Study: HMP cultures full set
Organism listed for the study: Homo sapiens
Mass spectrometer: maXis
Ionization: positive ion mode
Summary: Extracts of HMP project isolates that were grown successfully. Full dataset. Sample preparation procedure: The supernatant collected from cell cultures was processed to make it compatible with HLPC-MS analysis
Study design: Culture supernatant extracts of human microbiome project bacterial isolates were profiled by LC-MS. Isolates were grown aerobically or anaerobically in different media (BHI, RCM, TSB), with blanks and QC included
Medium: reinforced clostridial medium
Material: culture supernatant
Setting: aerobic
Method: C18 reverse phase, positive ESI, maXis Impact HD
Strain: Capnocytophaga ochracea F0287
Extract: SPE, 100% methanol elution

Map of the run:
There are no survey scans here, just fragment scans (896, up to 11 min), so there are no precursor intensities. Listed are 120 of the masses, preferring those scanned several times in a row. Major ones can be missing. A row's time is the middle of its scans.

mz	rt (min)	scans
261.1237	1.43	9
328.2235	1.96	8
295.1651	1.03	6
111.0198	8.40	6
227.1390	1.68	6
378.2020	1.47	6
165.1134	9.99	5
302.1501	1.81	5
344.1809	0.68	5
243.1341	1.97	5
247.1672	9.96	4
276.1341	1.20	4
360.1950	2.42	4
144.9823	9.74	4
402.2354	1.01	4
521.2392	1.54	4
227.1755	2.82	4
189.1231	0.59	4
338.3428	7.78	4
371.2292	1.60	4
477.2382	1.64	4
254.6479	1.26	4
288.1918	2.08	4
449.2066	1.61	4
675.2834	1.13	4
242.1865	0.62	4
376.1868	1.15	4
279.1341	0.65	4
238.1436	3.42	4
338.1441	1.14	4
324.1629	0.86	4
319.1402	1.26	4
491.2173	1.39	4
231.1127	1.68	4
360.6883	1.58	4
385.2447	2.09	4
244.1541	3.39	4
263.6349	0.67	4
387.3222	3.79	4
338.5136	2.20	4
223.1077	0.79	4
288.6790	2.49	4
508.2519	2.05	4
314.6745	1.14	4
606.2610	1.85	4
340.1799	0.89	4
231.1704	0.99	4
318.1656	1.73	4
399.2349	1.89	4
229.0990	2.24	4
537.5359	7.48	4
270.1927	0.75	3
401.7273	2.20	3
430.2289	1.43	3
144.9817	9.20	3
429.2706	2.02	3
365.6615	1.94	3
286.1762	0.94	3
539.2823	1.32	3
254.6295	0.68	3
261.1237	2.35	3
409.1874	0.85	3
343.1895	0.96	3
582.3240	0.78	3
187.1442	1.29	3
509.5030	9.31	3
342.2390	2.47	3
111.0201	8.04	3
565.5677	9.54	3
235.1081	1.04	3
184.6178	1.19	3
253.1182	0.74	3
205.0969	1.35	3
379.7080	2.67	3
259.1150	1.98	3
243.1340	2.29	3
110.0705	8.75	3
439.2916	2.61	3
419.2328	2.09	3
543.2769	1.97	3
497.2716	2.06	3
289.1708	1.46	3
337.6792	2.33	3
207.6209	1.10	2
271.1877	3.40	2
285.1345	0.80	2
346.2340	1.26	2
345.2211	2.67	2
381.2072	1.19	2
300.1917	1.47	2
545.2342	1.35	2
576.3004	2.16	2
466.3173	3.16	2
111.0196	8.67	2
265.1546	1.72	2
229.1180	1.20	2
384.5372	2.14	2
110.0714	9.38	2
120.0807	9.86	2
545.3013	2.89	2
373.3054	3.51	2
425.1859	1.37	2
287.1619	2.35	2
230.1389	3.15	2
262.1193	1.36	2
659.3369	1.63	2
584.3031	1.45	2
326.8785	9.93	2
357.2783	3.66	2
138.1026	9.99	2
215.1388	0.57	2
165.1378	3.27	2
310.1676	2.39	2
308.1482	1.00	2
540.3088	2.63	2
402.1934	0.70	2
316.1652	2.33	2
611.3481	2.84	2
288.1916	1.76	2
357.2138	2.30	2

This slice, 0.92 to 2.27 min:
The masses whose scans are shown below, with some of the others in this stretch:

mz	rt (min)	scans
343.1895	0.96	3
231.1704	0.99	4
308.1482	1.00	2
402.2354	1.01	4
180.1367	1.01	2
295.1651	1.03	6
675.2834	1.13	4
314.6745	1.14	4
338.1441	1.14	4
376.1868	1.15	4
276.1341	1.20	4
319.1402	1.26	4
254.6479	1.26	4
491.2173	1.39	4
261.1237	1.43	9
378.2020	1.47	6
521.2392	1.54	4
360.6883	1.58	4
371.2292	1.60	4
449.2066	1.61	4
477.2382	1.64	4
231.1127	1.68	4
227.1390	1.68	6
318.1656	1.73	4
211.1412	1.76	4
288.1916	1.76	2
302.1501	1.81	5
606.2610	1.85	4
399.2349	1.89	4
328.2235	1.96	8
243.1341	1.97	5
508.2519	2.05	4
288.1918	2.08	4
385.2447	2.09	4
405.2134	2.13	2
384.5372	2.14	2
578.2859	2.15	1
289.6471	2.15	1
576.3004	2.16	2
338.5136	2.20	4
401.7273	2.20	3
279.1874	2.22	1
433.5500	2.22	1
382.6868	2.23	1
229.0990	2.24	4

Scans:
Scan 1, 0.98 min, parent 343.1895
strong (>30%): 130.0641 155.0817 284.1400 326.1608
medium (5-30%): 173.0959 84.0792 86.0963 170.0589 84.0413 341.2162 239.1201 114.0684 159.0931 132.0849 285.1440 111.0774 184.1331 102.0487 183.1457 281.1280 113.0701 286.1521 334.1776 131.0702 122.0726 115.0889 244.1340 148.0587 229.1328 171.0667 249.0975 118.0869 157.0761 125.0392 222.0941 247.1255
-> C17H23N6O2+; most likely C17H22N6O2 as [M+H]+. No structure assigned. This scan alone may not settle the call.
Possible structures for C17H22N6O2 [M+H]+ (probability): NC(N)=NCCCC1NC(=O)C(Cc2c[nH]c3ccccc23)NC1=O (49%); none of these (51%)
Annotated peaks: 326.1608: C17H20N5O2+ loss of NH3; 284.1400: C16H18N3O2+ loss of CH5N3; 229.1328: C14H17N2O+; 184.1331: C10H18NO2+; 173.0959: C12H13O+; 171.0667: C9H7N4+; 170.0589: C11H8NO+; 157.0761: C10H9N2+; 155.0817: C7H11N2O2+; 130.0641: C9H8N+; 122.0726: C8H10O+•; 118.0869: C5H12NO2+; 113.0701: C5H9N2O+; 86.0963: C5H12N+

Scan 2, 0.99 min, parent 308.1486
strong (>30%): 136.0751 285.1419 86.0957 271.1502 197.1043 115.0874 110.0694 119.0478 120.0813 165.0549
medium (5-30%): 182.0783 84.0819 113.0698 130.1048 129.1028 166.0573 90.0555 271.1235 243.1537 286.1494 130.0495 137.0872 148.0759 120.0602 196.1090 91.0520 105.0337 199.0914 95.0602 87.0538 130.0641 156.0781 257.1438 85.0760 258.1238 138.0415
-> Ion formula probably C16H22NO5+. This scan alone may not settle the call.

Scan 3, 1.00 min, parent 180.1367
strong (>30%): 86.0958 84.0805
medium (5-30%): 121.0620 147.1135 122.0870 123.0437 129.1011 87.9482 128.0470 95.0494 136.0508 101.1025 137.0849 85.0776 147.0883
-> Ion formula probably C11H18NO+. This scan alone may not settle the call.
Annotated peaks: 95.0494: C6H7O+ loss of C5H11N; 86.0958: C5H12N+ loss of C6H6O; 84.0805: C5H10N+ loss of C6H8O

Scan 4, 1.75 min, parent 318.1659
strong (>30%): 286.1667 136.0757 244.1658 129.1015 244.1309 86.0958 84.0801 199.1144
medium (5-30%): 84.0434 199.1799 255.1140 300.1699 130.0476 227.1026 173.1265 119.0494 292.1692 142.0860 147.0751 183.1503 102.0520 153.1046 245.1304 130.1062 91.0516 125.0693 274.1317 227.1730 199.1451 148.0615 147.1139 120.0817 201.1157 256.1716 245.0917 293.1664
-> Ion formula probably C13H24N3O6+. This scan alone may not settle the call.
Annotated peaks: 244.1658: C11H22N3O3+ loss of C2H2O3; 227.1730: C12H23N2O2+ loss of CHNO4; 227.1026: C10H15N2O4+ loss of C3H9NO2; 199.1799: C11H23N2O+; 147.0751: C5H11N2O3+; 142.0860: C7H12NO2+; 136.0757: C8H10NO+; 129.1015: C6H13N2O+; 125.0693: C6H9N2O+; 119.0494: C8H7O+; 86.0958: C5H12N+; 84.0801: C5H10N+; 84.0434: C4H6NO+

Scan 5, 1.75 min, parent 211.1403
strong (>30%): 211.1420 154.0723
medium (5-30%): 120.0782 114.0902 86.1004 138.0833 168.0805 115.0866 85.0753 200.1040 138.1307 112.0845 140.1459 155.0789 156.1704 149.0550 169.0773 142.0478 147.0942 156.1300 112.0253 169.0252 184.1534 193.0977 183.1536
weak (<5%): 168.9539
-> Fragments with one fitting formula: 115.0866 C5H11N2O+, 85.0753 C4H9N2+.

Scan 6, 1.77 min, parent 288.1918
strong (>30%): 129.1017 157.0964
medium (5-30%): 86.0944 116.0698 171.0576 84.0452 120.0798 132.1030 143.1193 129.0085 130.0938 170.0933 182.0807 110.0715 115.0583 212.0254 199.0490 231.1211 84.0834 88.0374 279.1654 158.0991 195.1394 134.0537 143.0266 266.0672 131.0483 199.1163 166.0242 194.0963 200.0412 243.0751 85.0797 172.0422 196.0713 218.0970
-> C13H26N3O4+; most likely C13H25N3O4 as [M+H]+. No structure assigned. Likely class: Carboxylic acids and derivatives.
Possible structures for C13H25N3O4 [M+H]+ (probability): Gly-Val-Ile, CCC(C)C(NC(=O)C(NC(=O)CN)C(C)C)C(=O)O (14%); Gly-Val-Leu, CC(C)CC(NC(=O)C(NC(=O)CN)C(C)C)C(=O)O (9%); CCC(N)C(=O)NC(C)C(=O)NC(CC(C)C)C(=O)O (in silico) (3%); none of these (74%)
Annotated peaks: 157.0964: C7H13N2O2+; 131.0483: C9H7O+; 129.1017: C6H13N2O+; 116.0698: C5H10NO2+; 110.0715: C5H8N3+; 84.0452: C4H6NO+

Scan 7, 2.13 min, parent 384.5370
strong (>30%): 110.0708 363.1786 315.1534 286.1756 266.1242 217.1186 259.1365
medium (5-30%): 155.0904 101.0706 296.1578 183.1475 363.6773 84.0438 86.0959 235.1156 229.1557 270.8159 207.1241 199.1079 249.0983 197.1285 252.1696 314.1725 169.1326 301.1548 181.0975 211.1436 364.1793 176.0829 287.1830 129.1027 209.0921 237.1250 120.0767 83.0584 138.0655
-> Fragments with one fitting formula: 129.1027 C6H13N2O+, 101.0706 C4H9N2O+, 86.0959 C5H12N+, 84.0438 C4H6NO+. Possible markers: 86.0959 (leucine or isoleucine immonium), 84.0438 (glutamate or glutamine fragment).

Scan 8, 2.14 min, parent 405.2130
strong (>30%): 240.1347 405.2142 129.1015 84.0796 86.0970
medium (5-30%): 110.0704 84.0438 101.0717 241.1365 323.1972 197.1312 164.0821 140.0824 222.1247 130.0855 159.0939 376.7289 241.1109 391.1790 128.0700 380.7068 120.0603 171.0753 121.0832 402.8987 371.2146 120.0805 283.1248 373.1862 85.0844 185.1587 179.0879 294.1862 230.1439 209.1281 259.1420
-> Ion formula probably C20H29N4O5+. This scan alone may not settle the call.
Annotated peaks: 405.2142: C20H29N4O5+ precursor; 373.1862: C19H25N4O4+ loss of CH4O; 323.1972: C17H27N2O4+ loss of C3H2N2O; 259.1420: C15H19N2O2+; 209.1281: C11H17N2O2+; 197.1312: C15H17+; 171.0753: C7H11N2O3+; 164.0821: C8H10N3O+; 130.0855: C6H12NO2+; 129.1015: C6H13N2O+; 128.0700: C6H10NO2+; 110.0704: C5H8N3+; 101.0717: C4H9N2O+; 86.0970: C5H12N+; 84.0796: C5H10N+; 84.0438: C4H6NO+

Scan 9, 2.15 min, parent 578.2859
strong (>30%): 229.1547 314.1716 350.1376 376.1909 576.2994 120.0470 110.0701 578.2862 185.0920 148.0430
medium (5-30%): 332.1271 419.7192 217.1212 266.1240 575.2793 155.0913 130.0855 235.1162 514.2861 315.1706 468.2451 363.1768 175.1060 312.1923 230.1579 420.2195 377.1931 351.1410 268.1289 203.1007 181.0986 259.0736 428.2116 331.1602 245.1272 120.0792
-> C24H44N5O9S+; most likely C24H43N5O9S as [M+H]+. No structure assigned.
Possible structures for C24H43N5O9S [M+H]+ (probability): CC(C)CC(NC(=O)C1CCCN1C(=O)C(CCS(C)=O)NC(=O)C(NC(=O)C(N)C(C)O)C(C)O)C(=O)O (in silico) (7%); CCC(C)C(NC(=O)C1CCCN1C(=O)C(CCS(C)=O)NC(=O)C(NC(=O)C(N)C(C)O)C(C)O)C(=O)O (in silico) (3%); none of these (90%)
Annotated peaks: 578.2862: C24H44N5O9S+ precursor; 350.1376: C13H24N3O6S+; 332.1271: C13H22N3O5S+; 331.1602: C13H23N4O6+; 268.1289: C12H18N3O4+; 245.1272: C14H17N2O2+; 235.1162: C10H19O6+; 229.1547: C11H21N2O3+; 217.1212: C14H17O2+; 185.0920: C8H13N2O3+; 155.0913: C6H11N4O+; 148.0430: C5H10NO2S+; 130.0855: C6H12NO2+; 120.0470: C4H10NOS+; 110.0701: C5H8N3+

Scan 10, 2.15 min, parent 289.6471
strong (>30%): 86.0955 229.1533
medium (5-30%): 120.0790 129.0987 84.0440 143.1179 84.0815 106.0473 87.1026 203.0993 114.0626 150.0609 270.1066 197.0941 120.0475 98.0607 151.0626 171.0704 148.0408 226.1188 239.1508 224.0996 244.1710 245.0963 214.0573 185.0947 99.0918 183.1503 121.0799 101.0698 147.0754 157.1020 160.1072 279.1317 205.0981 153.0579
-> Fragments with one fitting formula: 86.0955 C5H12N+, 84.0815 C5H10N+, 84.0440 C4H6NO+. Possible markers: 86.0955 (leucine or isoleucine immonium), 84.0815 (lysine or pipecolate immonium), 84.0440 (glutamate or glutamine fragment).

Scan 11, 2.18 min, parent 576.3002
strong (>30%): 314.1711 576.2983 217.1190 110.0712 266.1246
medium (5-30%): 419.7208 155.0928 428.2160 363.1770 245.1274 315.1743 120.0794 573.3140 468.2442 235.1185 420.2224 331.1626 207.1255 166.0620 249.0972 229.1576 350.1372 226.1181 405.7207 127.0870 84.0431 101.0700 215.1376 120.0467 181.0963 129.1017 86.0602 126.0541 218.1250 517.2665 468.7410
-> Ion formula probably C28H42N5O8+. This scan alone may not settle the call.
Annotated peaks: 576.2983: C28H42N5O8+ precursor; 517.2665: C26H37N4O7+ loss of C2H5NO; 420.2224: C20H30N5O5+; 314.1711: C14H24N3O5+; 245.1274: C14H17N2O2+; 229.1576: C16H21O+; 226.1181: C10H16N3O3+; 217.1190: C9H17N2O4+; 215.1376: C10H19N2O3+; 181.0963: C9H13N2O2+; 155.0928: C6H11N4O+; 129.1017: C6H13N2O+; 127.0870: C6H11N2O+; 126.0541: C6H8NO2+; 110.0712: C5H8N3+; 101.0700: C4H9N2O+; 86.0602: C4H8NO+

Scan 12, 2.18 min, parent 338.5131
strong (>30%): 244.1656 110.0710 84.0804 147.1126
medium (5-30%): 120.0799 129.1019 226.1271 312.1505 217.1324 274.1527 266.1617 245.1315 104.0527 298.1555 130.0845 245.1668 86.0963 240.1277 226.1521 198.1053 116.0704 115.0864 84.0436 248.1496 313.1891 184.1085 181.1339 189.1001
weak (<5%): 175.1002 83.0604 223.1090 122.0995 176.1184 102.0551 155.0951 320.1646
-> Fragments with one fitting formula: 116.0704 C5H10NO2+, 115.0864 C5H11N2O+, 86.0963 C5H12N+, 84.0804 C5H10N+, 84.0436 C4H6NO+. Possible markers: 84.0804 (lysine or pipecolate immonium).

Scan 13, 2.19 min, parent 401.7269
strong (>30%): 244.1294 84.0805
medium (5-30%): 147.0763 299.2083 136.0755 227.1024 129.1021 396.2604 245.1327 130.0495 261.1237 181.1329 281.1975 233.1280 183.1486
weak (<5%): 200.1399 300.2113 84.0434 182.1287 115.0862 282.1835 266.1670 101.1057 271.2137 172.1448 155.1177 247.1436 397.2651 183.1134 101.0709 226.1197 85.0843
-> Fragments with one fitting formula: 130.0495 C5H8NO3+, 84.0805 C5H10N+. Possible markers: 84.0805 (lysine or pipecolate immonium).

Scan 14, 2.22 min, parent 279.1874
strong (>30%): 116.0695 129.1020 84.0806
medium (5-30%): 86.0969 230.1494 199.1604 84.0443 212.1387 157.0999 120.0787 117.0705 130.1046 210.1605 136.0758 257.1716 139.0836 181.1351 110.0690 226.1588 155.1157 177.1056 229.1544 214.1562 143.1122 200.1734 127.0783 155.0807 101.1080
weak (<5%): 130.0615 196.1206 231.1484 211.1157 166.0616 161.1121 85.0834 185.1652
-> Ion formula probably C19H23N2+. This scan alone may not settle the call. Much of the strong signal is not assigned to this ion.

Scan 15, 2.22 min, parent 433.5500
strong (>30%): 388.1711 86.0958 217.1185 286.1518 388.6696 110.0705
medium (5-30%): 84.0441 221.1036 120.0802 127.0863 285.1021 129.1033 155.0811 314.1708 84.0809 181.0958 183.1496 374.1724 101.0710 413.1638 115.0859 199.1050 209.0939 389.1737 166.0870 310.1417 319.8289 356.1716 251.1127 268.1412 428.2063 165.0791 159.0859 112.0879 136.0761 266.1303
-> Fragments with one fitting formula: 166.0870 C9H12NO2+, 136.0761 C8H10NO+, 115.0859 C5H11N2O+, 101.0710 C4H9N2O+, 86.0958 C5H12N+, 84.0809 C5H10N+, 84.0441 C4H6NO+. Possible markers: 86.0958 (leucine or isoleucine immonium), 84.0809 (lysine or pipecolate immonium), 84.0441 (glutamate or glutamine fragment).

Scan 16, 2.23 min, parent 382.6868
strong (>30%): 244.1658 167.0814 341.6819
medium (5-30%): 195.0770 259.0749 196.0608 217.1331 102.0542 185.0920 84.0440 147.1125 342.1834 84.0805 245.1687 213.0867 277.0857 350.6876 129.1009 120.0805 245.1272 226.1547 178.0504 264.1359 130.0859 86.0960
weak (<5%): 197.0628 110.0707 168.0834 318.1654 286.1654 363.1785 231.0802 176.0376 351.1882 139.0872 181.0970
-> Fragments with one fitting formula: 102.0542 C4H8NO2+, 86.0960 C5H12N+, 84.0805 C5H10N+, 84.0440 C4H6NO+.

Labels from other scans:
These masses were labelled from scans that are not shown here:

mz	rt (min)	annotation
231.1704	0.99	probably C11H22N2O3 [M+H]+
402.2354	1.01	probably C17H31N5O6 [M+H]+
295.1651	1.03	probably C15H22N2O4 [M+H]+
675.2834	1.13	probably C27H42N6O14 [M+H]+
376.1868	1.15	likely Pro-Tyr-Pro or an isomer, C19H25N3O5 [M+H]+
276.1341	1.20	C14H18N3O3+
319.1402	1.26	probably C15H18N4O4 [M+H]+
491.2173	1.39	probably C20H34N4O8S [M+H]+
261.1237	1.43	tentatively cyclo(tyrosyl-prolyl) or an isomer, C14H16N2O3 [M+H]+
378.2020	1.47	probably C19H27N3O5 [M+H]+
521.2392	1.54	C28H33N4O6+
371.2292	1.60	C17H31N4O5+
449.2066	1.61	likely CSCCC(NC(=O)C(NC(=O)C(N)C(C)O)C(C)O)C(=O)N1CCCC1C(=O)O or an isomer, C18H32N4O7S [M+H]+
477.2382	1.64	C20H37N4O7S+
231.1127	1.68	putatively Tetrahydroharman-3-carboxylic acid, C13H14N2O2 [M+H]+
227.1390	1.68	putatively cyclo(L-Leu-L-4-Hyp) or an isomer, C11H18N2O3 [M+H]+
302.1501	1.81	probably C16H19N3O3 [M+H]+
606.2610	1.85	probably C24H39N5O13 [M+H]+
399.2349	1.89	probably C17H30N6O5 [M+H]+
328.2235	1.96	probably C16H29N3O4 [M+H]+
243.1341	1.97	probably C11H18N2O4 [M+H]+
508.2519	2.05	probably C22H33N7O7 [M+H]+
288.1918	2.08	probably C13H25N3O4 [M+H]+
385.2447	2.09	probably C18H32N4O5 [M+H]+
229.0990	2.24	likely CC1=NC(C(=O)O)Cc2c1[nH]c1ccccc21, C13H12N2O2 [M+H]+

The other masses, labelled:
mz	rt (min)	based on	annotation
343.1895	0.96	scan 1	probably C17H22N6O2 [M+H]+
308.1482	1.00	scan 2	tentatively C16H22NO5+
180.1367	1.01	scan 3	tentatively C11H18NO+
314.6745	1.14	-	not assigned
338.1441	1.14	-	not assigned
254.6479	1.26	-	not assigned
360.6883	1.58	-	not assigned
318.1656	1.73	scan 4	tentatively C13H24N3O6+
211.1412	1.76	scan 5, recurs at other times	not assigned (perhaps background, or a peak's tail)
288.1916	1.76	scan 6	probably C13H25N3O4 [M+H]+
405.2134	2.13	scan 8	tentatively C20H29N4O5+
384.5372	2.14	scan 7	not assigned
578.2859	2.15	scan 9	probably C24H43N5O9S [M+H]+
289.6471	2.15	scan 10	not assigned
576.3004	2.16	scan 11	tentatively C28H42N5O8+
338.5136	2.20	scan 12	not assigned
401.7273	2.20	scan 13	not assigned
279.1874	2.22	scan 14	tentatively C19H23N2+ (the spectrum may be mixed)
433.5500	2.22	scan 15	not assigned
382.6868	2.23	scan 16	not assigned